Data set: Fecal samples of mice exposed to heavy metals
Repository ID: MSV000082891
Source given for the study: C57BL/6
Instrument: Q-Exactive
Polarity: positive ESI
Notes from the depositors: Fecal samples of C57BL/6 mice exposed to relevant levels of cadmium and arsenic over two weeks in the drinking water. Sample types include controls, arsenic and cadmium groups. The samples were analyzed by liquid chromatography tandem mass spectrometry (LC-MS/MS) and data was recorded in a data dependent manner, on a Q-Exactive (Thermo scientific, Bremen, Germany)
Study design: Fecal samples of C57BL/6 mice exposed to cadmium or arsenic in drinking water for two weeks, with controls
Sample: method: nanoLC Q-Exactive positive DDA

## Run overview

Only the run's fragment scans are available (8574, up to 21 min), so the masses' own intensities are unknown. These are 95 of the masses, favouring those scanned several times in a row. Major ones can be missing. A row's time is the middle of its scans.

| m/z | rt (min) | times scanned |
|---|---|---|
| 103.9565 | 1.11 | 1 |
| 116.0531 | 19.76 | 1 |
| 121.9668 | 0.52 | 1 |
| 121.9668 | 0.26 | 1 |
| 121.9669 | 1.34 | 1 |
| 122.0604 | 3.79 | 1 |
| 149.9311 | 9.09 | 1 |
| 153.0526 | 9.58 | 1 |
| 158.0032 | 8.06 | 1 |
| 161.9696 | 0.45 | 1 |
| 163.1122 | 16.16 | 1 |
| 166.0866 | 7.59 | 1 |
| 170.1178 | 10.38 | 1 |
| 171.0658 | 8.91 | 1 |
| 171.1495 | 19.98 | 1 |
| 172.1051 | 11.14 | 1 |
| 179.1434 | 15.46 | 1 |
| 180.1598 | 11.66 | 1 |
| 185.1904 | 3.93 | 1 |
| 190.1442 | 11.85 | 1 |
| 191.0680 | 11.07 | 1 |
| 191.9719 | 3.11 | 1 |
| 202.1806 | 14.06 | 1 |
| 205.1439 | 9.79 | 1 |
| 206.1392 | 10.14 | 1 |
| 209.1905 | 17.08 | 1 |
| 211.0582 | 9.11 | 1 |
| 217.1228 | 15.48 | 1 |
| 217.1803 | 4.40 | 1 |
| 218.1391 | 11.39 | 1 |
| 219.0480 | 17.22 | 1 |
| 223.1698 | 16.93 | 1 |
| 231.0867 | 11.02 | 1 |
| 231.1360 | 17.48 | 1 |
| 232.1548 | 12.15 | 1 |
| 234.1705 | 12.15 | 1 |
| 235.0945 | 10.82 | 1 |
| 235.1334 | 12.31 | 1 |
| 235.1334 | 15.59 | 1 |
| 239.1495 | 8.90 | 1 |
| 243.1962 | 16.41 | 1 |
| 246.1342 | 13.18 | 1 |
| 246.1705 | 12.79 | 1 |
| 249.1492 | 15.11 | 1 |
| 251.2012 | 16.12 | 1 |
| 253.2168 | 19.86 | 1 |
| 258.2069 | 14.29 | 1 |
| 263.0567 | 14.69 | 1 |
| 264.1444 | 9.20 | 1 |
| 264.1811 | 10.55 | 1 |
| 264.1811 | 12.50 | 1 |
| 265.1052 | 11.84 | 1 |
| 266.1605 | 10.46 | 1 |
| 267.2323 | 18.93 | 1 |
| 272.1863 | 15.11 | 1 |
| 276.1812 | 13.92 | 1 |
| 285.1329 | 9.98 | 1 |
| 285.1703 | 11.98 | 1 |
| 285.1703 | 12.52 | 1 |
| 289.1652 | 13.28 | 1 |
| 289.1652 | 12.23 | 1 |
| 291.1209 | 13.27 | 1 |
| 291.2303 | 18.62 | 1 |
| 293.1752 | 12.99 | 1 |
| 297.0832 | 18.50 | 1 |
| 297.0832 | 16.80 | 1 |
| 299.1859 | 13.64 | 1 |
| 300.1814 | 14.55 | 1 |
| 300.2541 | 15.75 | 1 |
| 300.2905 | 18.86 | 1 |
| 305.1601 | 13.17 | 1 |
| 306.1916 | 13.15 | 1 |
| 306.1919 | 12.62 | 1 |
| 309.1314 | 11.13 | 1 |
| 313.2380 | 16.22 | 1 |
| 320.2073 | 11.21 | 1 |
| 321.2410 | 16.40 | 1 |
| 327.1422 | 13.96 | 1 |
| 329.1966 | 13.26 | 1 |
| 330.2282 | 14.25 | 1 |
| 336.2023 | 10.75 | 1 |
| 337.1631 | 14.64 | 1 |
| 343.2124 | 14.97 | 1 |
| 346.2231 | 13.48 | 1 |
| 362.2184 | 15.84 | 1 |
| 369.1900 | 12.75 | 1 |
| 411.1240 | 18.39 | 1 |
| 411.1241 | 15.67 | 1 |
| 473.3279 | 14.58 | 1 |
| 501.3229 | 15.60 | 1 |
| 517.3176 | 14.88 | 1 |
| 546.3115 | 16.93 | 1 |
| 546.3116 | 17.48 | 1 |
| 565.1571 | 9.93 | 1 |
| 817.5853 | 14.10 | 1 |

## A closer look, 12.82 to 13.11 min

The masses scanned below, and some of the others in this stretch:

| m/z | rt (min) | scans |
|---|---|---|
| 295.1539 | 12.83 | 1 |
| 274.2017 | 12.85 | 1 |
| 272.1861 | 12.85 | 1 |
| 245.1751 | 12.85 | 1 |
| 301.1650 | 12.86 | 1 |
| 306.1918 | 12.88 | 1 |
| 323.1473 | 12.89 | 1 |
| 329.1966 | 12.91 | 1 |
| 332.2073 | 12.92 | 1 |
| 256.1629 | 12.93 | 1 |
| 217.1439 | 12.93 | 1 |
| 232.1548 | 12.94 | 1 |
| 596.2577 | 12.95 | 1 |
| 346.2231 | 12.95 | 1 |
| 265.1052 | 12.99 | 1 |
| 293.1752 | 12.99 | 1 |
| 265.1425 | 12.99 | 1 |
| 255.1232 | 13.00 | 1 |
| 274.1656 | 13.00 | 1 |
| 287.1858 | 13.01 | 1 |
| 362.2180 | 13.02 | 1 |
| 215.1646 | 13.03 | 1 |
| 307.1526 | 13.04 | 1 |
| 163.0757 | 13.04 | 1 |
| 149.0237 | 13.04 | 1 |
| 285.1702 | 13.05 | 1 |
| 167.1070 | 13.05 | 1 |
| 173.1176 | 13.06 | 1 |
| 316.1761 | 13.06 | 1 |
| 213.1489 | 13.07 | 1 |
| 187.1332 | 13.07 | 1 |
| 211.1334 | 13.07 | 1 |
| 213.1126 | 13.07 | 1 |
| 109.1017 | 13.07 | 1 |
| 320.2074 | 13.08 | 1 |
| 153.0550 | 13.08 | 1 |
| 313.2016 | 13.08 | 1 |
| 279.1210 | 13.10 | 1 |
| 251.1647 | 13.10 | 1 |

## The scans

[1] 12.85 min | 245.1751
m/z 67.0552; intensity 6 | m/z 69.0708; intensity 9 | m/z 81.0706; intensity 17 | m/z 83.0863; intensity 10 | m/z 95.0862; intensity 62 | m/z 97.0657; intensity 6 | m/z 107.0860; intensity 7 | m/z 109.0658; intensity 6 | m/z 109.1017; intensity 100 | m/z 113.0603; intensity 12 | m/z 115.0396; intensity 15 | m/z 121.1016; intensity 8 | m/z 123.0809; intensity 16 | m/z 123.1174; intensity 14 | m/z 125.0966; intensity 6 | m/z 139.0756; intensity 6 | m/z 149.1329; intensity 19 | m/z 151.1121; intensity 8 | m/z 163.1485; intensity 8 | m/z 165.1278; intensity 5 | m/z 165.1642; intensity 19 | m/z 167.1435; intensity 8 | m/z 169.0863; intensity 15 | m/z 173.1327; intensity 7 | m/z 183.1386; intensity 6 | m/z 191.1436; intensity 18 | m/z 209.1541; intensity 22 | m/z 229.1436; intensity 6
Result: C13H25O4+; most likely C13H24O4 as [M+H]+. No structure assigned. Confidence 0.85.
Peak formulas, by exact mass: 229.1436 = C12H21O4+ (loss of CH4); 209.1541 = C13H21O2+ (loss of 2 H2O); 191.1436 = C13H19O+ (loss of 3 H2O); 183.1386 = C11H19O2+ (loss of C2H6O2); 173.1327 = C13H17+; 167.1435 = C11H19O+ (loss of C2H6O3); 165.1642 = C12H21+ (loss of CH4O4); 165.1278 = C11H17O+; 163.1485 = C12H19+; 151.1121 = C10H15O+; 149.1329 = C11H17+; 125.0966 = C8H13O+ (loss of C5H12O3); 123.1174 = C9H15+ (loss of C4H10O4); 123.0809 = C8H11O+; 121.1016 = C9H13+; 115.0396 = C5H7O3+ (loss of C8H18O); 113.0603 = C6H9O2+ (loss of C7H16O2); 109.1017 = C8H13+ (loss of C5H12O4); 109.0658 = C7H9O+; 107.0860 = C8H11+; 97.0657 = C6H9O+ (loss of C7H16O3); 95.0862 = C7H11+ (loss of C6H14O4); 83.0863 = C6H11+ (loss of C7H14O4); 81.0706 = C6H9+ (loss of C7H16O4); 69.0708 = C5H9+ (loss of C8H16O4); 67.0552 = C5H7+ (loss of C8H18O4)

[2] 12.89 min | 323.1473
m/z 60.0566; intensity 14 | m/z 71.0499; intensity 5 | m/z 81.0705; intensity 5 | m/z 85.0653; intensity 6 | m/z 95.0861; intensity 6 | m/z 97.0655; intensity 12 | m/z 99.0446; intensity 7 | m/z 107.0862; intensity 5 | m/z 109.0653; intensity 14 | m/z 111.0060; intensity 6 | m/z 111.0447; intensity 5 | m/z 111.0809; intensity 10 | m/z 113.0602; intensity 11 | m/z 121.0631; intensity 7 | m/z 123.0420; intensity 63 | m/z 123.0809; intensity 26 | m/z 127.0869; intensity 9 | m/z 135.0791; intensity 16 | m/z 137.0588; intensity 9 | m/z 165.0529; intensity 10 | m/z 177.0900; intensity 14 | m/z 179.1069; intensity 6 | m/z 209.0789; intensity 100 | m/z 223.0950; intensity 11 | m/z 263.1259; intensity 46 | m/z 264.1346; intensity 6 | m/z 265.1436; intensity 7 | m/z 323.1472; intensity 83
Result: C15H24NaO6+; most likely C15H24O6 as [M+Na]+. No structure assigned. Confidence 0.76.
Peak formulas, by exact mass: 323.1472 = C15H24NaO6+ precursor; 265.1436 = C13H22NaO4+ (loss of C2H2O2); 263.1259 = C13H20NaO4+ (loss of C2H4O2); 223.0950 = C10H16NaO4+ (loss of C5H8O2); 209.0789 = C9H14NaO4+ (loss of C6H10O2); 179.1069 = C11H15O2+ (loss of C4H9NaO4); 177.0900 = C9H14NaO2+ (loss of C6H10O4); 165.0529 = C7H10NaO3+ (loss of C8H14O3); 137.0588 = C6H10NaO2+ (loss of C9H14O4); 135.0791 = C7H12NaO+ (loss of C8H12O5); 123.0809 = C8H11O+; 123.0420 = C5H8NaO2+; 121.0631 = C6H10NaO+; 113.0602 = C6H9O2+; 111.0809 = C7H11O+; 111.0447 = C6H7O2+; 111.0060 = C3H4NaO3+; 109.0653 = C7H9O+; 107.0862 = C8H11+; 99.0446 = C5H7O2+; 97.0655 = C6H9O+; 95.0861 = C7H11+; 85.0653 = C5H9O+; 81.0705 = C6H9+; 71.0499 = C4H7O+

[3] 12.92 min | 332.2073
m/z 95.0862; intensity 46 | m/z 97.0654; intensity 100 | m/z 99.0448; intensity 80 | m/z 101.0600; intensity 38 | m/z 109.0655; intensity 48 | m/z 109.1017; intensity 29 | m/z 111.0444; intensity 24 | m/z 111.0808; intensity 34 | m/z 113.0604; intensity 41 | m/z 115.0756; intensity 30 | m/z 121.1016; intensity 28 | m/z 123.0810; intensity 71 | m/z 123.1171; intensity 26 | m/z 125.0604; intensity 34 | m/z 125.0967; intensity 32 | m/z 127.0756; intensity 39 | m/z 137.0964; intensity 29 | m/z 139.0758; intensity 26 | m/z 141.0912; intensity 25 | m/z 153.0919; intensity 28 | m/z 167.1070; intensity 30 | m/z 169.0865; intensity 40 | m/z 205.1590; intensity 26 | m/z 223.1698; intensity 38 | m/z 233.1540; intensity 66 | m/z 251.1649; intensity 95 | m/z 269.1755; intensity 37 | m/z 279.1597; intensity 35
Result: C16H30NO6+; most likely C16H26O6 as [M+NH4]+. No structure assigned. Confidence 0.87.
Peak formulas, by exact mass: 279.1597 = C16H23O4+ (loss of 2 H2O + NH3); 269.1755 = C15H25O4+ (loss of CH5NO2); 251.1649 = C15H23O3+; 233.1540 = C15H21O2+; 223.1698 = C14H23O2+ (loss of C2H7NO4); 205.1590 = C14H21O+; 169.0865 = C9H13O3+ (loss of C7H17NO3); 167.1070 = C10H15O2+ (loss of C6H15NO4); 153.0919 = C9H13O2+ (loss of C7H17NO4); 141.0912 = C8H13O2+ (loss of C8H17NO4); 139.0758 = C8H11O2+ (loss of C8H19NO4); 137.0964 = C9H13O+ (loss of C7H17NO5); 127.0756 = C7H11O2+; 125.0967 = C8H13O+; 125.0604 = C7H9O2+; 123.1171 = C9H15+; 123.0810 = C8H11O+; 121.1016 = C9H13+; 115.0756 = C6H11O2+; 113.0604 = C6H9O2+; 111.0808 = C7H11O+; 111.0444 = C6H7O2+; 109.1017 = C8H13+; 109.0655 = C7H9O+; 101.0600 = C5H9O2+; 99.0448 = C5H7O2+; 97.0654 = C6H9O+; 95.0862 = C7H11+

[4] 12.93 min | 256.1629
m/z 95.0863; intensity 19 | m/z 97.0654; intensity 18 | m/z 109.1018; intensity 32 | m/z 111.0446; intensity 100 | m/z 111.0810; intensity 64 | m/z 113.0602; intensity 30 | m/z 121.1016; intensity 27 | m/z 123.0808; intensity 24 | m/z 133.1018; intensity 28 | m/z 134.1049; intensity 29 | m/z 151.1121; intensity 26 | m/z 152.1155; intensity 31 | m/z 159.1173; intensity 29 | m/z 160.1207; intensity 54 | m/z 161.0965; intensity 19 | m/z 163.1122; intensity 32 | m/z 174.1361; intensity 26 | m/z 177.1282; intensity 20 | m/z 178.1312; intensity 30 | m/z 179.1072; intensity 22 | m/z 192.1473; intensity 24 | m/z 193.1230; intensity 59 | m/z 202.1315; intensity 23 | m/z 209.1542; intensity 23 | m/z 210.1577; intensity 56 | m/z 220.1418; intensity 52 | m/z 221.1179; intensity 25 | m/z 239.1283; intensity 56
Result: Ion formula probably C14H23O4+. What was isolated is the M+1 isotope of that ion. Confidence 0.88.

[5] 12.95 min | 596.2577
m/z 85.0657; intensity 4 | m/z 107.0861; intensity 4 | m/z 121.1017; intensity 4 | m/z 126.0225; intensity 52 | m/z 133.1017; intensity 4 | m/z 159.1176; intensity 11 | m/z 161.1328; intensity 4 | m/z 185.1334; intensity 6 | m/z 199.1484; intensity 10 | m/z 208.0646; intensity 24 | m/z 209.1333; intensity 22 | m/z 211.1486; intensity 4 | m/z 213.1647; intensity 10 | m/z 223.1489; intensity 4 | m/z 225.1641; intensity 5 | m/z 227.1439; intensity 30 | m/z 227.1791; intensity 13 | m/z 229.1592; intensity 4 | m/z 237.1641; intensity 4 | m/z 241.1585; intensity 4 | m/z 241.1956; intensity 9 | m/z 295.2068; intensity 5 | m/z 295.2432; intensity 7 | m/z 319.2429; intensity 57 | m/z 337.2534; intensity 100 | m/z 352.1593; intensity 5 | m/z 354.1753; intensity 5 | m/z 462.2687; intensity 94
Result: [M+H]+ of C26H45NO10S2; a weak lead is 3-Sulfocholyltaurine, CC(CCC(=O)NCCS(=O)(=O)O)C1CCC2C3C(O)CC4CC(OS(=O)(=O)O)CCC4(C)C3CC(O)C12C or something close to it. Confidence 0.52. Likely class: Steroids and steroid derivatives.
Ranked candidates for C26H45NO10S2 [M+H]+: 3-Sulfocholyltaurine, CC(CCC(=O)NCCS(=O)(=O)O)C1CCC2C3C(O)CC4CC(OS(=O)(=O)O)CCC4(C)C3CC(O)C12C: 40%; CC(CCC(=O)NCCS(=O)(=O)O)C1CCC2C3C(OS(=O)(=O)O)CC4CC(O)CCC4(C)C3CC(O)C12C: 13%; CC(CCC(=O)NCCS(=O)(=O)O)C1CCC2C3C(OS(=O)(=O)O)C(O)C4CC(O)CCC4(C)C3CCC12C: 6%; none of these: 41%
Peak formulas, by exact mass: 354.1753 = C18H28NO4S+; 352.1593 = C18H26NO4S+; 337.2534 = C24H33O+; 319.2429 = C24H31+; 295.2432 = C22H31+; 295.2068 = C21H27O+; 241.1956 = C18H25+; 237.1641 = C18H21+; 229.1592 = C16H21O+; 227.1439 = C16H19O+; 225.1641 = C17H21+; 223.1489 = C17H19+; 213.1647 = C16H21+; 211.1486 = C16H19+; 209.1333 = C16H17+; 208.0646 = C7H14NO4S+; 199.1484 = C15H19+; 185.1334 = C14H17+; 161.1328 = C12H17+; 159.1176 = C12H15+; 126.0225 = C2H8NO3S+; 121.1017 = C9H13+; 107.0861 = C8H11+; 85.0657 = C5H9O+

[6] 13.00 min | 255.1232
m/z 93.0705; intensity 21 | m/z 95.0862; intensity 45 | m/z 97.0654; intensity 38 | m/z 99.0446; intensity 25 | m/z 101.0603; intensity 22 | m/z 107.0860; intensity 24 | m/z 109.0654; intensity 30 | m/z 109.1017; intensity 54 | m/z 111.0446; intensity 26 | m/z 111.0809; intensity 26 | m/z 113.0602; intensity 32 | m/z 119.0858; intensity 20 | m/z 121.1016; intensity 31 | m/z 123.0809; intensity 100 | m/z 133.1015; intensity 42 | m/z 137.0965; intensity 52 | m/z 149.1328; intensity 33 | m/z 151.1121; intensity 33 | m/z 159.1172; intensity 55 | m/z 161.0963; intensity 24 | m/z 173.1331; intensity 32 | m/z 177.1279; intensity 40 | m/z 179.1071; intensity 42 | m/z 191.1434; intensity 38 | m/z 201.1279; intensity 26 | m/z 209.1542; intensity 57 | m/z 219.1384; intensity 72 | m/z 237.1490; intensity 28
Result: C13H19O5+; most likely C13H18O5 as [M+H]+. No structure assigned. Confidence 0.79.
Peak formulas, by exact mass: 179.1071 = C11H15O2+ (loss of C2H4O3); 177.1279 = C12H17O+ (loss of CH2O4); 161.0963 = C11H13O+ (loss of C2H6O4); 159.1172 = C12H15+ (loss of CH4O5); 151.1121 = C10H15O+ (loss of C3H4O4); 149.1328 = C11H17+ (loss of C2H2O5); 137.0965 = C9H13O+ (loss of C4H6O4); 133.1015 = C10H13+ (loss of C3H6O5); 123.0809 = C8H11O+ (loss of C5H8O4); 121.1016 = C9H13+ (loss of C4H6O5); 119.0858 = C9H11+ (loss of C4H8O5); 113.0602 = C6H9O2+ (loss of C7H10O3); 111.0809 = C7H11O+ (loss of C6H8O4); 111.0446 = C6H7O2+ (loss of C7H12O3); 109.1017 = C8H13+ (loss of C5H6O5); 109.0654 = C7H9O+ (loss of C6H10O4); 107.0860 = C8H11+ (loss of C5H8O5); 101.0603 = C5H9O2+ (loss of C8H10O3); 99.0446 = C5H7O2+ (loss of C8H12O3); 97.0654 = C6H9O+ (loss of C7H10O4); 95.0862 = C7H11+ (loss of C6H8O5); 93.0705 = C7H9+ (loss of C6H10O5)

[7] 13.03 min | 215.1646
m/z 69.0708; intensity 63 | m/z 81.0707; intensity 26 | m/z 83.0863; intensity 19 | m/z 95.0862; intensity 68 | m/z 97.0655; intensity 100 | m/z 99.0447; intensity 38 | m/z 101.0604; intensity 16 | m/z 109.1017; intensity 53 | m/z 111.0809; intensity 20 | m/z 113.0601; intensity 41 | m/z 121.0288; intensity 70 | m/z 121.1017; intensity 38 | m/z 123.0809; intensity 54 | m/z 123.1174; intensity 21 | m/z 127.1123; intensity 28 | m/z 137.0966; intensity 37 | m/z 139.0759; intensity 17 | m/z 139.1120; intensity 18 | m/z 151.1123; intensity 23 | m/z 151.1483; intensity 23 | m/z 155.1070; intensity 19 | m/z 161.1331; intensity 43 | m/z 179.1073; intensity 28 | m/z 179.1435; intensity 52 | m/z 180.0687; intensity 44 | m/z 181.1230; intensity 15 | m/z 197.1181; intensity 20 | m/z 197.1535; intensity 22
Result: C12H23O3+; most likely C12H22O3 as [M+H]+. No structure assigned. Confidence 0.97.
Peak formulas, by exact mass: 181.1230 = C11H17O2+; 179.1435 = C12H19O+ (loss of 2 H2O); 161.1331 = C12H17+ (loss of 3 H2O); 155.1070 = C9H15O2+ (loss of C3H8O); 151.1483 = C11H19+ (loss of CH2O2 + H2O); 151.1123 = C10H15O+; 139.1120 = C9H15O+ (loss of C3H8O2); 137.0966 = C9H13O+; 127.1123 = C8H15O+ (loss of C4H8O2); 123.1174 = C9H15+ (loss of C3H8O3); 121.1017 = C9H13+; 113.0601 = C6H9O2+ (loss of C6H14O); 111.0809 = C7H11O+ (loss of C5H12O2); 109.1017 = C8H13+ (loss of C4H10O3); 101.0604 = C5H9O2+ (loss of C7H14O); 99.0447 = C5H7O2+ (loss of C7H16O); 97.0655 = C6H9O+ (loss of C6H14O2); 95.0862 = C7H11+ (loss of C5H12O3); 83.0863 = C6H11+ (loss of C6H12O3); 81.0707 = C6H9+ (loss of C6H14O3); 69.0708 = C5H9+ (loss of C7H14O3)

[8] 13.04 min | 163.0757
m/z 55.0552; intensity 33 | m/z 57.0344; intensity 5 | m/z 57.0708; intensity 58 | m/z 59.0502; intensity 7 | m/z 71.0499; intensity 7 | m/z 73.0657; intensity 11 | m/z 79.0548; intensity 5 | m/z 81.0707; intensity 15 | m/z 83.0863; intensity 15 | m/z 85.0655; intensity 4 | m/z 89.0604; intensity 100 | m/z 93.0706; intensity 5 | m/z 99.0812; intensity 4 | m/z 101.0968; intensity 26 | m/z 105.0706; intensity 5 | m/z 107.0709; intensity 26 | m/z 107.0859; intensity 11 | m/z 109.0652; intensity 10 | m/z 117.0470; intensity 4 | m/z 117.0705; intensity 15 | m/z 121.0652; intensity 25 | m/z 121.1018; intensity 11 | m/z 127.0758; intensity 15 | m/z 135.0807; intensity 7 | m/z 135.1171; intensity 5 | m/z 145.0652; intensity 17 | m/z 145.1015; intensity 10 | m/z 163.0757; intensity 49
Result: Ion formula C10H11O2+; adduct and structure open.

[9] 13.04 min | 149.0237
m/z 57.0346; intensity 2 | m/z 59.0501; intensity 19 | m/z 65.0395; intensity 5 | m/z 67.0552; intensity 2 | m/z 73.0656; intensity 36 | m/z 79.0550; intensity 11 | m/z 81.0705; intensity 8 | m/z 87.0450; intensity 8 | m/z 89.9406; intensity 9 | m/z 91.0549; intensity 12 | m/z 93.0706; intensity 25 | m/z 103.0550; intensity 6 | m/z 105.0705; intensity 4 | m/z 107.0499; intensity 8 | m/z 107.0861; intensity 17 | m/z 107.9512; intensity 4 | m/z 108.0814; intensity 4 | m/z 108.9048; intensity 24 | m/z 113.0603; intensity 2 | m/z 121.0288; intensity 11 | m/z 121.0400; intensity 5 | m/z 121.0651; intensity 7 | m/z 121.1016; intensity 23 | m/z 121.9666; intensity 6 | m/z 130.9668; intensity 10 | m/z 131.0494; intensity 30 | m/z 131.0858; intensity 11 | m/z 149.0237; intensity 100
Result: Ion formula C8H5O3+; adduct and structure open. Possibly formed in the source.

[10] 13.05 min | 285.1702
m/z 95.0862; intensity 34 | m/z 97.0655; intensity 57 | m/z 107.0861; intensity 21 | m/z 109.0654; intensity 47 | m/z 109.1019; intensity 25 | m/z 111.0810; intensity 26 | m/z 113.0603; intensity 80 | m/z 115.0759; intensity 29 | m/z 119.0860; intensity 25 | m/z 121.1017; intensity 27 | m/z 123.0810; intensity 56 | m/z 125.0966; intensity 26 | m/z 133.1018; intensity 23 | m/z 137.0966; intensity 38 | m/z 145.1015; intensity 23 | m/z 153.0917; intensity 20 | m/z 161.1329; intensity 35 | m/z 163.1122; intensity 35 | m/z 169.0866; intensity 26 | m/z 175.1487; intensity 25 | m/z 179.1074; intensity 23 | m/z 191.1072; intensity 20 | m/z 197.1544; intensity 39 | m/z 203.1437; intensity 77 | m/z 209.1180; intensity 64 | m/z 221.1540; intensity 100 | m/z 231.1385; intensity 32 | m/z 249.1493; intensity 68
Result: Ion formula C15H25O5+; adduct and structure open. Confidence 1.00.
Peak formulas, by exact mass: 249.1493 = C15H21O3+ (loss of 2 H2O); 231.1385 = C15H19O2+ (loss of 3 H2O); 221.1540 = C14H21O2+ (loss of CH2O2 + H2O); 209.1180 = C12H17O3+ (loss of C3H8O2); 203.1437 = C14H19O+; 197.1544 = C12H21O2+ (loss of C3H4O3); 191.1072 = C12H15O2+; 179.1074 = C11H15O2+ (loss of C4H10O3); 175.1487 = C13H19+ (loss of C2H6O5); 169.0866 = C9H13O3+ (loss of C6H12O2); 163.1122 = C11H15O+ (loss of C4H10O4); 161.1329 = C12H17+ (loss of C3H8O5); 153.0917 = C9H13O2+ (loss of C6H12O3); 145.1015 = C11H13+; 137.0966 = C9H13O+ (loss of C6H12O4); 133.1018 = C10H13+ (loss of C5H12O5); 125.0966 = C8H13O+ (loss of C7H12O4); 123.0810 = C8H11O+ (loss of C7H14O4); 121.1017 = C9H13+ (loss of C6H12O5); 119.0860 = C9H11+ (loss of C6H14O5); 115.0759 = C6H11O2+ (loss of C9H14O3); 113.0603 = C6H9O2+ (loss of C9H16O3); 111.0810 = C7H11O+ (loss of C8H14O4); 109.1019 = C8H13+ (loss of C7H12O5); 109.0654 = C7H9O+ (loss of C8H16O4); 107.0861 = C8H11+ (loss of C7H14O5); 97.0655 = C6H9O+ (loss of C9H16O4); 95.0862 = C7H11+ (loss of C8H14O5)

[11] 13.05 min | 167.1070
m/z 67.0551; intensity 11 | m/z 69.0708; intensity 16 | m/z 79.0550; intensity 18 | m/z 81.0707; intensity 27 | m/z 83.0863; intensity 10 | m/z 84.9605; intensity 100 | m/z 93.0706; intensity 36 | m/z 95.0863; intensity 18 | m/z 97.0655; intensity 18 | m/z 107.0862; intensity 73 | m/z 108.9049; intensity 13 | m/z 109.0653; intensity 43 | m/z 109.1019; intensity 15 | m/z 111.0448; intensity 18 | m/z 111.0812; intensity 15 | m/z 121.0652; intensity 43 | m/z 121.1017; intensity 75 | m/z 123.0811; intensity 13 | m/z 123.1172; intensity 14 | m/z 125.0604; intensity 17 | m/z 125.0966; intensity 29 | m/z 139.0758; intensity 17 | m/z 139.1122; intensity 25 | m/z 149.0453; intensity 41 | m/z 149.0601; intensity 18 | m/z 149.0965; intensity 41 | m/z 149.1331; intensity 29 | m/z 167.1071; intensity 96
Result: C10H15O2+; most likely C10H14O2 as [M+H]+. No structure assigned. A better scan would help confirm this. Confidence 0.74.
Peak formulas, by exact mass: 167.1071 = C10H15O2+ precursor; 149.0965 = C10H13O+ (loss of H2O); 139.1122 = C9H15O+ (loss of CO); 139.0758 = C8H11O2+ (loss of C2H4); 125.0966 = C8H13O+ (loss of C2H2O); 125.0604 = C7H9O2+ (loss of C3H6); 123.1172 = C9H15+ (loss of CO2); 123.0811 = C8H11O+ (loss of C2H4O); 121.1017 = C9H13+ (loss of CH2O2); 121.0652 = C8H9O+ (loss of C2H6O); 111.0812 = C7H11O+ (loss of C3H4O); 111.0448 = C6H7O2+ (loss of C4H8); 109.1019 = C8H13+ (loss of C2H2O2); 109.0653 = C7H9O+ (loss of C3H6O); 107.0862 = C8H11+ (loss of C2H4O2); 97.0655 = C6H9O+ (loss of C4H6O); 95.0863 = C7H11+ (loss of C3H4O2); 93.0706 = C7H9+ (loss of C3H6O2); 83.0863 = C6H11+ (loss of C4H4O2); 81.0707 = C6H9+ (loss of C4H6O2); 79.0550 = C6H7+ (loss of C4H8O2); 69.0708 = C5H9+ (loss of C5H6O2); 67.0551 = C5H7+ (loss of C5H8O2)

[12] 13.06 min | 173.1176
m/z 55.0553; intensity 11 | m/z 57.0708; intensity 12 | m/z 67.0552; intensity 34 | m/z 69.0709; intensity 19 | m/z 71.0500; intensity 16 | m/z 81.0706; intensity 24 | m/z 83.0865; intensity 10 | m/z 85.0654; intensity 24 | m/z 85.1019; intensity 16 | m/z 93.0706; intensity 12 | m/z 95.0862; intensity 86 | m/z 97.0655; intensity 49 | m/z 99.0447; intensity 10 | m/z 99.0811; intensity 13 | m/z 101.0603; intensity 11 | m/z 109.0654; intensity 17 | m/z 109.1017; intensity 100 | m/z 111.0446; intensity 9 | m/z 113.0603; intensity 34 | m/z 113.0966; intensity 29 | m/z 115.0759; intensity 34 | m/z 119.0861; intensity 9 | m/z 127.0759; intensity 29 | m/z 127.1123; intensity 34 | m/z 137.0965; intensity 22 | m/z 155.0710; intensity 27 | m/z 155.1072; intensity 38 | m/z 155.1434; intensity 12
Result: C9H17O3+; most likely C9H16O3 as [M+H]+. No structure assigned. Confidence 0.92.
Peak formulas, by exact mass: 155.1072 = C9H15O2+ (loss of H2O); 137.0965 = C9H13O+ (loss of 2 H2O); 127.1123 = C8H15O+ (loss of CH2O2); 127.0759 = C7H11O2+ (loss of C2H6O); 119.0861 = C9H11+ (loss of 3 H2O); 115.0759 = C6H11O2+ (loss of C3H6O); 113.0966 = C7H13O+ (loss of C2H4O2); 113.0603 = C6H9O2+ (loss of C3H8O); 111.0446 = C6H7O2+; 109.1017 = C8H13+ (loss of CH2O2 + H2O); 109.0654 = C7H9O+; 101.0603 = C5H9O2+ (loss of C4H8O); 99.0811 = C6H11O+ (loss of C3H6O2); 99.0447 = C5H7O2+ (loss of C4H10O); 97.0655 = C6H9O+ (loss of C3H8O2); 95.0862 = C7H11+ (loss of C2H6O3); 93.0706 = C7H9+; 85.1019 = C6H13+ (loss of C3H4O3); 85.0654 = C5H9O+ (loss of C4H8O2); 83.0865 = C6H11+ (loss of C3H6O3); 81.0706 = C6H9+ (loss of C3H8O3); 71.0500 = C4H7O+ (loss of C5H10O2); 69.0709 = C5H9+ (loss of C4H8O3); 67.0552 = C5H7+ (loss of C4H10O3); 57.0708 = C4H9+ (loss of C5H8O3); 55.0553 = C4H7+ (loss of C5H10O3)

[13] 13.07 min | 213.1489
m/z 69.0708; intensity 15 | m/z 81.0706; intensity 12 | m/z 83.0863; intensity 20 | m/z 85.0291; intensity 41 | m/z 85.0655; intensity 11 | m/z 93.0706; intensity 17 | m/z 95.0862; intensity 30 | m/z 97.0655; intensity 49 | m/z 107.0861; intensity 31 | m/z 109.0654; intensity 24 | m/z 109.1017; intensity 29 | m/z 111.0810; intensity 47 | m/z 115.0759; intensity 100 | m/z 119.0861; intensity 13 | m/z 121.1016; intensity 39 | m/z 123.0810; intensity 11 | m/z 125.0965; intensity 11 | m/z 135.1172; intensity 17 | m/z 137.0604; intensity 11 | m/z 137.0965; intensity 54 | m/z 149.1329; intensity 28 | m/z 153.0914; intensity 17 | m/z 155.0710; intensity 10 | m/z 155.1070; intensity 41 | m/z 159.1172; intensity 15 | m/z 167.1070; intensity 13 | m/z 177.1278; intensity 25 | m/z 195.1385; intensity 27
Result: C12H21O3+; most likely C12H20O3 as [M+H]+. No structure assigned. Confidence 0.92.
Peak formulas, by exact mass: 195.1385 = C12H19O2+ (loss of H2O); 177.1278 = C12H17O+ (loss of 2 H2O); 167.1070 = C10H15O2+ (loss of C2H6O); 159.1172 = C12H15+ (loss of 3 H2O); 155.1070 = C9H15O2+ (loss of C3H6O); 155.0710 = C8H11O3+ (loss of C4H10); 153.0914 = C9H13O2+ (loss of C3H8O); 149.1329 = C11H17+ (loss of CH2O2 + H2O); 137.0965 = C9H13O+ (loss of C3H8O2); 135.1172 = C10H15+ (loss of C2H6O3); 125.0965 = C8H13O+ (loss of C4H8O2); 123.0810 = C8H11O+ (loss of C4H10O2); 121.1016 = C9H13+ (loss of C3H8O3); 119.0861 = C9H11+; 115.0759 = C6H11O2+ (loss of C6H10O); 111.0810 = C7H11O+ (loss of C5H10O2); 109.1017 = C8H13+ (loss of C4H8O3); 109.0654 = C7H9O+ (loss of C5H12O2); 107.0861 = C8H11+ (loss of C4H10O3); 97.0655 = C6H9O+ (loss of C6H12O2); 95.0862 = C7H11+ (loss of C5H10O3); 93.0706 = C7H9+ (loss of C5H12O3); 85.0655 = C5H9O+ (loss of C7H12O2); 85.0291 = C4H5O2+ (loss of C8H16O); 83.0863 = C6H11+ (loss of C6H10O3); 81.0706 = C6H9+ (loss of C6H12O3); 69.0708 = C5H9+ (loss of C7H12O3)

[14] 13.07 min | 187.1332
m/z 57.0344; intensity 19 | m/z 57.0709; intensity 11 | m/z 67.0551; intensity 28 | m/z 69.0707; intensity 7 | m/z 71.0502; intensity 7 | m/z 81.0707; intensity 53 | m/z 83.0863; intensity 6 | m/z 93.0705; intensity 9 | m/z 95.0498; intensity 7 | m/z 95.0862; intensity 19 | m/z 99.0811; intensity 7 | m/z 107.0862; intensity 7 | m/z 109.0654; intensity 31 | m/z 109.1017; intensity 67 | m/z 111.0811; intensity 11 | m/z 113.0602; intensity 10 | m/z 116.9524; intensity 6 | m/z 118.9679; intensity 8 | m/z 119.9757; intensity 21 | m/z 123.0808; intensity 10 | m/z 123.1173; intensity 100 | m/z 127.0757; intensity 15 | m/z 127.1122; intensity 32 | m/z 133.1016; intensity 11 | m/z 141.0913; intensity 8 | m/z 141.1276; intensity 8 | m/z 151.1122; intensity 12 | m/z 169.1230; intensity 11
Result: Ion formula C10H19O3+; adduct and structure open. Confidence 1.00.
Peak formulas, by exact mass: 169.1230 = C10H17O2+ (loss of H2O); 151.1122 = C10H15O+ (loss of 2 H2O); 141.1276 = C9H17O+ (loss of CH2O2); 141.0913 = C8H13O2+ (loss of C2H6O); 133.1016 = C10H13+ (loss of 3 H2O); 127.1122 = C8H15O+ (loss of C2H4O2); 127.0757 = C7H11O2+ (loss of C3H8O); 123.1173 = C9H15+ (loss of CH2O2 + H2O); 123.0808 = C8H11O+; 113.0602 = C6H9O2+ (loss of C4H10O); 111.0811 = C7H11O+ (loss of C3H8O2); 109.1017 = C8H13+ (loss of C2H6O3); 109.0654 = C7H9O+; 107.0862 = C8H11+; 99.0811 = C6H11O+ (loss of C4H8O2); 95.0862 = C7H11+ (loss of C3H8O3); 95.0498 = C6H7O+; 93.0705 = C7H9+; 83.0863 = C6H11+ (loss of C4H8O3); 81.0707 = C6H9+ (loss of C4H10O3); 71.0502 = C4H7O+ (loss of C6H12O2); 69.0707 = C5H9+ (loss of C5H10O3); 67.0551 = C5H7+ (loss of C5H12O3); 57.0709 = C4H9+ (loss of C6H10O3); 57.0344 = C3H5O+ (loss of C7H14O2)

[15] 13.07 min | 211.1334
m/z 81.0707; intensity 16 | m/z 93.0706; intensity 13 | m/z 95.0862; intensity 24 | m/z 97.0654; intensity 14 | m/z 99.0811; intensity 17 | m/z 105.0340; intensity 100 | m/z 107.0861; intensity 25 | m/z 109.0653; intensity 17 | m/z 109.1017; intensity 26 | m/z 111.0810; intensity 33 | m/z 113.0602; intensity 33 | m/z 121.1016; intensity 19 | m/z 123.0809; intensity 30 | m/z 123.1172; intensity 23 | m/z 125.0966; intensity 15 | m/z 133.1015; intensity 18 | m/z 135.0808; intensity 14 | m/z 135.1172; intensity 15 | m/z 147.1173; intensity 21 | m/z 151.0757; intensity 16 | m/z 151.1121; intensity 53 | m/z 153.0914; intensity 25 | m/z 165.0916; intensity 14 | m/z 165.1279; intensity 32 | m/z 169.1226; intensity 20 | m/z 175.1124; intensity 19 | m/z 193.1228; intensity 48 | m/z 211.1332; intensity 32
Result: C12H19O3+; most likely C12H18O3 as [M+H]+. No structure assigned. Confidence 0.78.
Peak formulas, by exact mass: 211.1332 = C12H19O3+ precursor; 193.1228 = C12H17O2+ (loss of H2O); 175.1124 = C12H15O+ (loss of 2 H2O); 169.1226 = C10H17O2+ (loss of C2H2O); 165.1279 = C11H17O+ (loss of CH2O2); 165.0916 = C10H13O2+ (loss of C2H6O); 153.0914 = C9H13O2+ (loss of C3H6O); 151.1121 = C10H15O+ (loss of C2H4O2); 151.0757 = C9H11O2+ (loss of C3H8O); 147.1173 = C11H15+ (loss of CH2O2 + H2O); 135.1172 = C10H15+ (loss of C2H4O3); 135.0808 = C9H11O+ (loss of C3H8O2); 133.1015 = C10H13+ (loss of C2H6O3); 125.0966 = C8H13O+ (loss of C4H6O2); 123.1172 = C9H15+ (loss of C3H4O3); 123.0809 = C8H11O+ (loss of C4H8O2); 121.1016 = C9H13+ (loss of C3H6O3); 113.0602 = C6H9O2+ (loss of C6H10O); 111.0810 = C7H11O+ (loss of C5H8O2); 109.1017 = C8H13+ (loss of C4H6O3); 109.0653 = C7H9O+ (loss of C5H10O2); 107.0861 = C8H11+ (loss of C4H8O3); 105.0340 = C7H5O+; 99.0811 = C6H11O+ (loss of C6H8O2); 97.0654 = C6H9O+ (loss of C6H10O2); 95.0862 = C7H11+ (loss of C5H8O3); 93.0706 = C7H9+ (loss of C5H10O3); 81.0707 = C6H9+ (loss of C6H10O3)

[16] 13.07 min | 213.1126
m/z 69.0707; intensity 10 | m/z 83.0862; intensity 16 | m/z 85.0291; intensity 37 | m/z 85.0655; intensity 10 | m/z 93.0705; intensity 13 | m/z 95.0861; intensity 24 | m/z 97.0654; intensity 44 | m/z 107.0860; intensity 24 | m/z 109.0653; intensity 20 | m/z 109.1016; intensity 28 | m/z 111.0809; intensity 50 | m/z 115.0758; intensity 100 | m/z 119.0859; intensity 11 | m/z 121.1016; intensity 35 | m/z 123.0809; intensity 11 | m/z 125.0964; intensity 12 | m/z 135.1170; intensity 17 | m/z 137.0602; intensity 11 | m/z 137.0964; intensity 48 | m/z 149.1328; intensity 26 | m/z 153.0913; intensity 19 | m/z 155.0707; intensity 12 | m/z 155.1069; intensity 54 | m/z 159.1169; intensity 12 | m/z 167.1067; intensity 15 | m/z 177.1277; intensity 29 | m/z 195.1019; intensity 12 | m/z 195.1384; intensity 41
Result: Ion formula C11H17O4+; adduct and structure open. Confidence 0.97.
Peak formulas, by exact mass: 195.1019 = C11H15O3+ (loss of H2O); 167.1067 = C10H15O2+ (loss of CH2O2); 155.1069 = C9H15O2+ (loss of C2H2O2); 155.0707 = C8H11O3+ (loss of C3H6O); 153.0913 = C9H13O2+ (loss of C2H4O2); 137.0964 = C9H13O+ (loss of C2H4O3); 137.0602 = C8H9O2+ (loss of C3H8O2); 135.1170 = C10H15+ (loss of CH2O4); 125.0964 = C8H13O+ (loss of C3H4O3); 123.0809 = C8H11O+ (loss of C3H6O3); 121.1016 = C9H13+ (loss of C2H4O4); 119.0859 = C9H11+ (loss of C2H6O4); 115.0758 = C6H11O2+ (loss of C5H6O2); 111.0809 = C7H11O+ (loss of C4H6O3); 109.1016 = C8H13+ (loss of C3H4O4); 109.0653 = C7H9O+ (loss of C4H8O3); 107.0860 = C8H11+ (loss of C3H6O4); 97.0654 = C6H9O+ (loss of C5H8O3); 95.0861 = C7H11+ (loss of C4H6O4); 93.0705 = C7H9+ (loss of C4H8O4); 85.0655 = C5H9O+ (loss of C6H8O3); 85.0291 = C4H5O2+ (loss of C7H12O2); 83.0862 = C6H11+ (loss of C5H6O4); 69.0707 = C5H9+ (loss of C6H8O4)

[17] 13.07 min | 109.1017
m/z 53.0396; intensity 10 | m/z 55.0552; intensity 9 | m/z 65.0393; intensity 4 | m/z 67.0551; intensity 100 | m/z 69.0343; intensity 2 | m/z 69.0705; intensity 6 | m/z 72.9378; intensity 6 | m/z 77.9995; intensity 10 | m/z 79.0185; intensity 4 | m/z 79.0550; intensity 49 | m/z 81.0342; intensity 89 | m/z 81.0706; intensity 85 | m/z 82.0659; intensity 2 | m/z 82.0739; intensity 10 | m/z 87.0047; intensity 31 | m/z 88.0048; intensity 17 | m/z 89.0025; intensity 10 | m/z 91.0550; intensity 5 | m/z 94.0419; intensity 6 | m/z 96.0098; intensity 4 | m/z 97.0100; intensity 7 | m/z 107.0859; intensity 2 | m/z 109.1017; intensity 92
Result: Ion formula C8H13+; adduct and structure open. Confidence 0.97.
Peak formulas, by exact mass: 109.1017 = C8H13+ precursor; 81.0706 = C6H9+ (loss of C2H4); 79.0550 = C6H7+ (loss of C2H6); 69.0705 = C5H9+ (loss of C3H4); 67.0551 = C5H7+ (loss of C3H6); 65.0393 = C5H5+ (loss of C3H8); 55.0552 = C4H7+ (loss of C4H6); 53.0396 = C4H5+ (loss of C4H8)

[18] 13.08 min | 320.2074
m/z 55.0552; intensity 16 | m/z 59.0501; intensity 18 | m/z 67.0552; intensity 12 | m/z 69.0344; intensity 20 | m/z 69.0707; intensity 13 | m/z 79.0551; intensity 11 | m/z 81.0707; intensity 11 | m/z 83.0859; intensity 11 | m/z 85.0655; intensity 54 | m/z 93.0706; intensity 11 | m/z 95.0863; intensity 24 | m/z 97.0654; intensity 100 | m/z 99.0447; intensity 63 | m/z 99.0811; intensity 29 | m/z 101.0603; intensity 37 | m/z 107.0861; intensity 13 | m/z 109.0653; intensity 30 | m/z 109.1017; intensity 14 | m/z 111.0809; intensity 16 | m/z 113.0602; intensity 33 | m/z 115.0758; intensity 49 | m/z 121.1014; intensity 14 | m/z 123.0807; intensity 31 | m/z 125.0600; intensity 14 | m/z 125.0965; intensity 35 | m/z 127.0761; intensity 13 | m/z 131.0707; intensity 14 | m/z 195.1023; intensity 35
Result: C15H30NO6+; most likely C15H26O6 as [M+NH4]+. No structure assigned. Confidence 0.93.
Ranked candidates for C15H26O6 [M+NH4]+: CC1(C)OCC(C2OC(C)(C)OC2C2COC(C)(C)O2)O1: 23%; CC1(C)OCC(C2OC(C)(C)OC3COC(C)(C)OC32)O1: 4%; none of these: 73%
Peak formulas, by exact mass: 131.0707 = C6H11O3+ (loss of C9H19NO3); 127.0761 = C7H11O2+ (loss of C8H19NO4); 125.0965 = C8H13O+ (loss of C7H17NO5); 125.0600 = C7H9O2+; 123.0807 = C8H11O+; 121.1014 = C9H13+; 115.0758 = C6H11O2+; 113.0602 = C6H9O2+; 111.0809 = C7H11O+; 109.1017 = C8H13+; 109.0653 = C7H9O+; 107.0861 = C8H11+; 101.0603 = C5H9O2+; 99.0811 = C6H11O+; 99.0447 = C5H7O2+; 97.0654 = C6H9O+; 95.0863 = C7H11+; 93.0706 = C7H9+; 85.0655 = C5H9O+; 83.0859 = C6H11+; 81.0707 = C6H9+; 79.0551 = C6H7+; 69.0707 = C5H9+; 69.0344 = C4H5O+; 67.0552 = C5H7+; 59.0501 = C3H7O+; 55.0552 = C4H7+

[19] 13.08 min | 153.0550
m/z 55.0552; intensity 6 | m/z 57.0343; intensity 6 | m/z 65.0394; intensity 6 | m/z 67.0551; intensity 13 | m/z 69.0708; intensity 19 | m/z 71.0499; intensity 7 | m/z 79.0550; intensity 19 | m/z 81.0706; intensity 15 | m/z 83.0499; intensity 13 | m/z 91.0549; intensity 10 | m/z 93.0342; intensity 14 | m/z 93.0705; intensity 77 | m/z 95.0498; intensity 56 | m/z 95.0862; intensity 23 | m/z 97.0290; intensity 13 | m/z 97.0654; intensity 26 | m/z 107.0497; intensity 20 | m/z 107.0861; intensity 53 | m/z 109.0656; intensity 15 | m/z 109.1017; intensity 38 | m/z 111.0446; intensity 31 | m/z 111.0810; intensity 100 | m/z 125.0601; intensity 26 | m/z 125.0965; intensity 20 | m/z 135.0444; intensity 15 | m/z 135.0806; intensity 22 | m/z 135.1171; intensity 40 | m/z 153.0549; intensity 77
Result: Ion formula C8H9O3+; adduct and structure open. Confidence 1.00.
Peak formulas, by exact mass: 153.0549 = C8H9O3+ precursor; 135.0444 = C8H7O2+ (loss of H2O); 125.0601 = C7H9O2+ (loss of CO); 111.0446 = C6H7O2+ (loss of C2H2O); 109.0656 = C7H9O+ (loss of CO2); 107.0497 = C7H7O+ (loss of CH2O2); 97.0654 = C6H9O+ (loss of C2O2); 97.0290 = C5H5O2+ (loss of C3H4O); 95.0498 = C6H7O+ (loss of C2H2O2); 93.0342 = C6H5O+ (loss of C2H4O2); 91.0549 = C7H7+ (loss of CH2O3); 83.0499 = C5H7O+ (loss of C3H2O2); 81.0706 = C6H9+ (loss of C2O3); 79.0550 = C6H7+ (loss of C2H2O3); 71.0499 = C4H7O+ (loss of C4H2O2); 69.0708 = C5H9+ (loss of C3O3); 67.0551 = C5H7+ (loss of C3H2O3); 65.0394 = C5H5+ (loss of C3H4O3); 57.0343 = C3H5O+ (loss of C5H4O2); 55.0552 = C4H7+ (loss of C4H2O3)

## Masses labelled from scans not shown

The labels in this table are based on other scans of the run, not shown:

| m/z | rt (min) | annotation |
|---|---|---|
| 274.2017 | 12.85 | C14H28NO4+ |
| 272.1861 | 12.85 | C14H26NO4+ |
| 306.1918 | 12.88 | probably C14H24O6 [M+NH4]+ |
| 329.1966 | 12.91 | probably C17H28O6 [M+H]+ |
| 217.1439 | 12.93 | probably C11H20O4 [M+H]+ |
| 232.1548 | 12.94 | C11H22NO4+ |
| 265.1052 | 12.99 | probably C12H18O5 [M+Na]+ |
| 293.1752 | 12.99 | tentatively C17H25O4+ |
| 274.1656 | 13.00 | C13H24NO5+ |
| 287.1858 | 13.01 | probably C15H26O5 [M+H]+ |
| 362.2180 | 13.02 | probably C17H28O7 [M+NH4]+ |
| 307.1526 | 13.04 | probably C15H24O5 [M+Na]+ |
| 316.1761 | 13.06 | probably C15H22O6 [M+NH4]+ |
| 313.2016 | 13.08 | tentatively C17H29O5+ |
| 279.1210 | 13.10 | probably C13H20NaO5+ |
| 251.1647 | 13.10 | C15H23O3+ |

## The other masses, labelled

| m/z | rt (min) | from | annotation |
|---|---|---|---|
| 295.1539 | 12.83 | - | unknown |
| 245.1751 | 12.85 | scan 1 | probably C13H24O4 [M+H]+ |
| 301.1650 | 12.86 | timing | probably [M+H]+ of the molecule that gives 323.1473 (C15H24O6) |
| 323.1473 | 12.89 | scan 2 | probably C15H24O6 [M+Na]+ |
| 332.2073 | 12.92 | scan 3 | probably C16H26O6 [M+NH4]+ |
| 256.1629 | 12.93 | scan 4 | perhaps an isotope peak of C14H23O4+ |
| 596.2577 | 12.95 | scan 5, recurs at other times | tentatively 3-Sulfocholyltaurine or an isomer, C26H45NO10S2 [M+H]+ (perhaps background, or a peak's tail) |
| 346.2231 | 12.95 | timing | probably [M+NH4]+ of the molecule that gives 329.1966 (C17H28O6) |
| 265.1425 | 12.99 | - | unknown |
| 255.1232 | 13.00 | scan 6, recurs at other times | probably C13H18O5 [M+H]+ (perhaps background, or a peak's tail) |
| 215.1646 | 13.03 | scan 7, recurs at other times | probably C12H22O3 [M+H]+ (perhaps background, or a peak's tail) |
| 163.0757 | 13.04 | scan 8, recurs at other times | probably C10H11O2+ (perhaps background, or a peak's tail) |
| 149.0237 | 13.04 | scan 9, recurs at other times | probably C8H5O3+ (perhaps background, or a peak's tail) |
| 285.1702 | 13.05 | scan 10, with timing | probably [M+H]+ of the molecule that gives 307.1526 (C15H24O5) |
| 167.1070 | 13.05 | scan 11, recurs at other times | probably C10H14O2 [M+H]+ (perhaps background, or a peak's tail) |
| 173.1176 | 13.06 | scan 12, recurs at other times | probably C9H16O3 [M+H]+ (perhaps background, or a peak's tail) |
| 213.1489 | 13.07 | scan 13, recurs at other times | probably C12H20O3 [M+H]+ (perhaps background, or a peak's tail) |
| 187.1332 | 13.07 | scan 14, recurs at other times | C10H19O3+ (perhaps background, or a peak's tail) |
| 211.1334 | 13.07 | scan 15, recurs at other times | probably C12H18O3 [M+H]+ (perhaps background, or a peak's tail) |
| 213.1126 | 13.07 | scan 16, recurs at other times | C11H17O4+ (perhaps background, or a peak's tail) |
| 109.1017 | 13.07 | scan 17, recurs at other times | C8H13+ (perhaps background, or a peak's tail) |
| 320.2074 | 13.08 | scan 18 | probably C15H26O6 [M+NH4]+ |
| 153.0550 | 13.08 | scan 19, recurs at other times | C8H9O3+ (perhaps background, or a peak's tail) |

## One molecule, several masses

- At 12.89 min, 2 masses probably come from one molecule, C15H24O6: 323.1473 [M+Na]+ and 301.1650 [M+H]+.
- At 12.91 min, 2 masses probably come from one molecule, C17H28O6: 329.1966 [M+H]+ and 346.2231 [M+NH4]+.
- At 13.04 min, 2 masses probably come from one molecule, C15H24O5: 307.1526 [M+Na]+ and 285.1702 [M+H]+.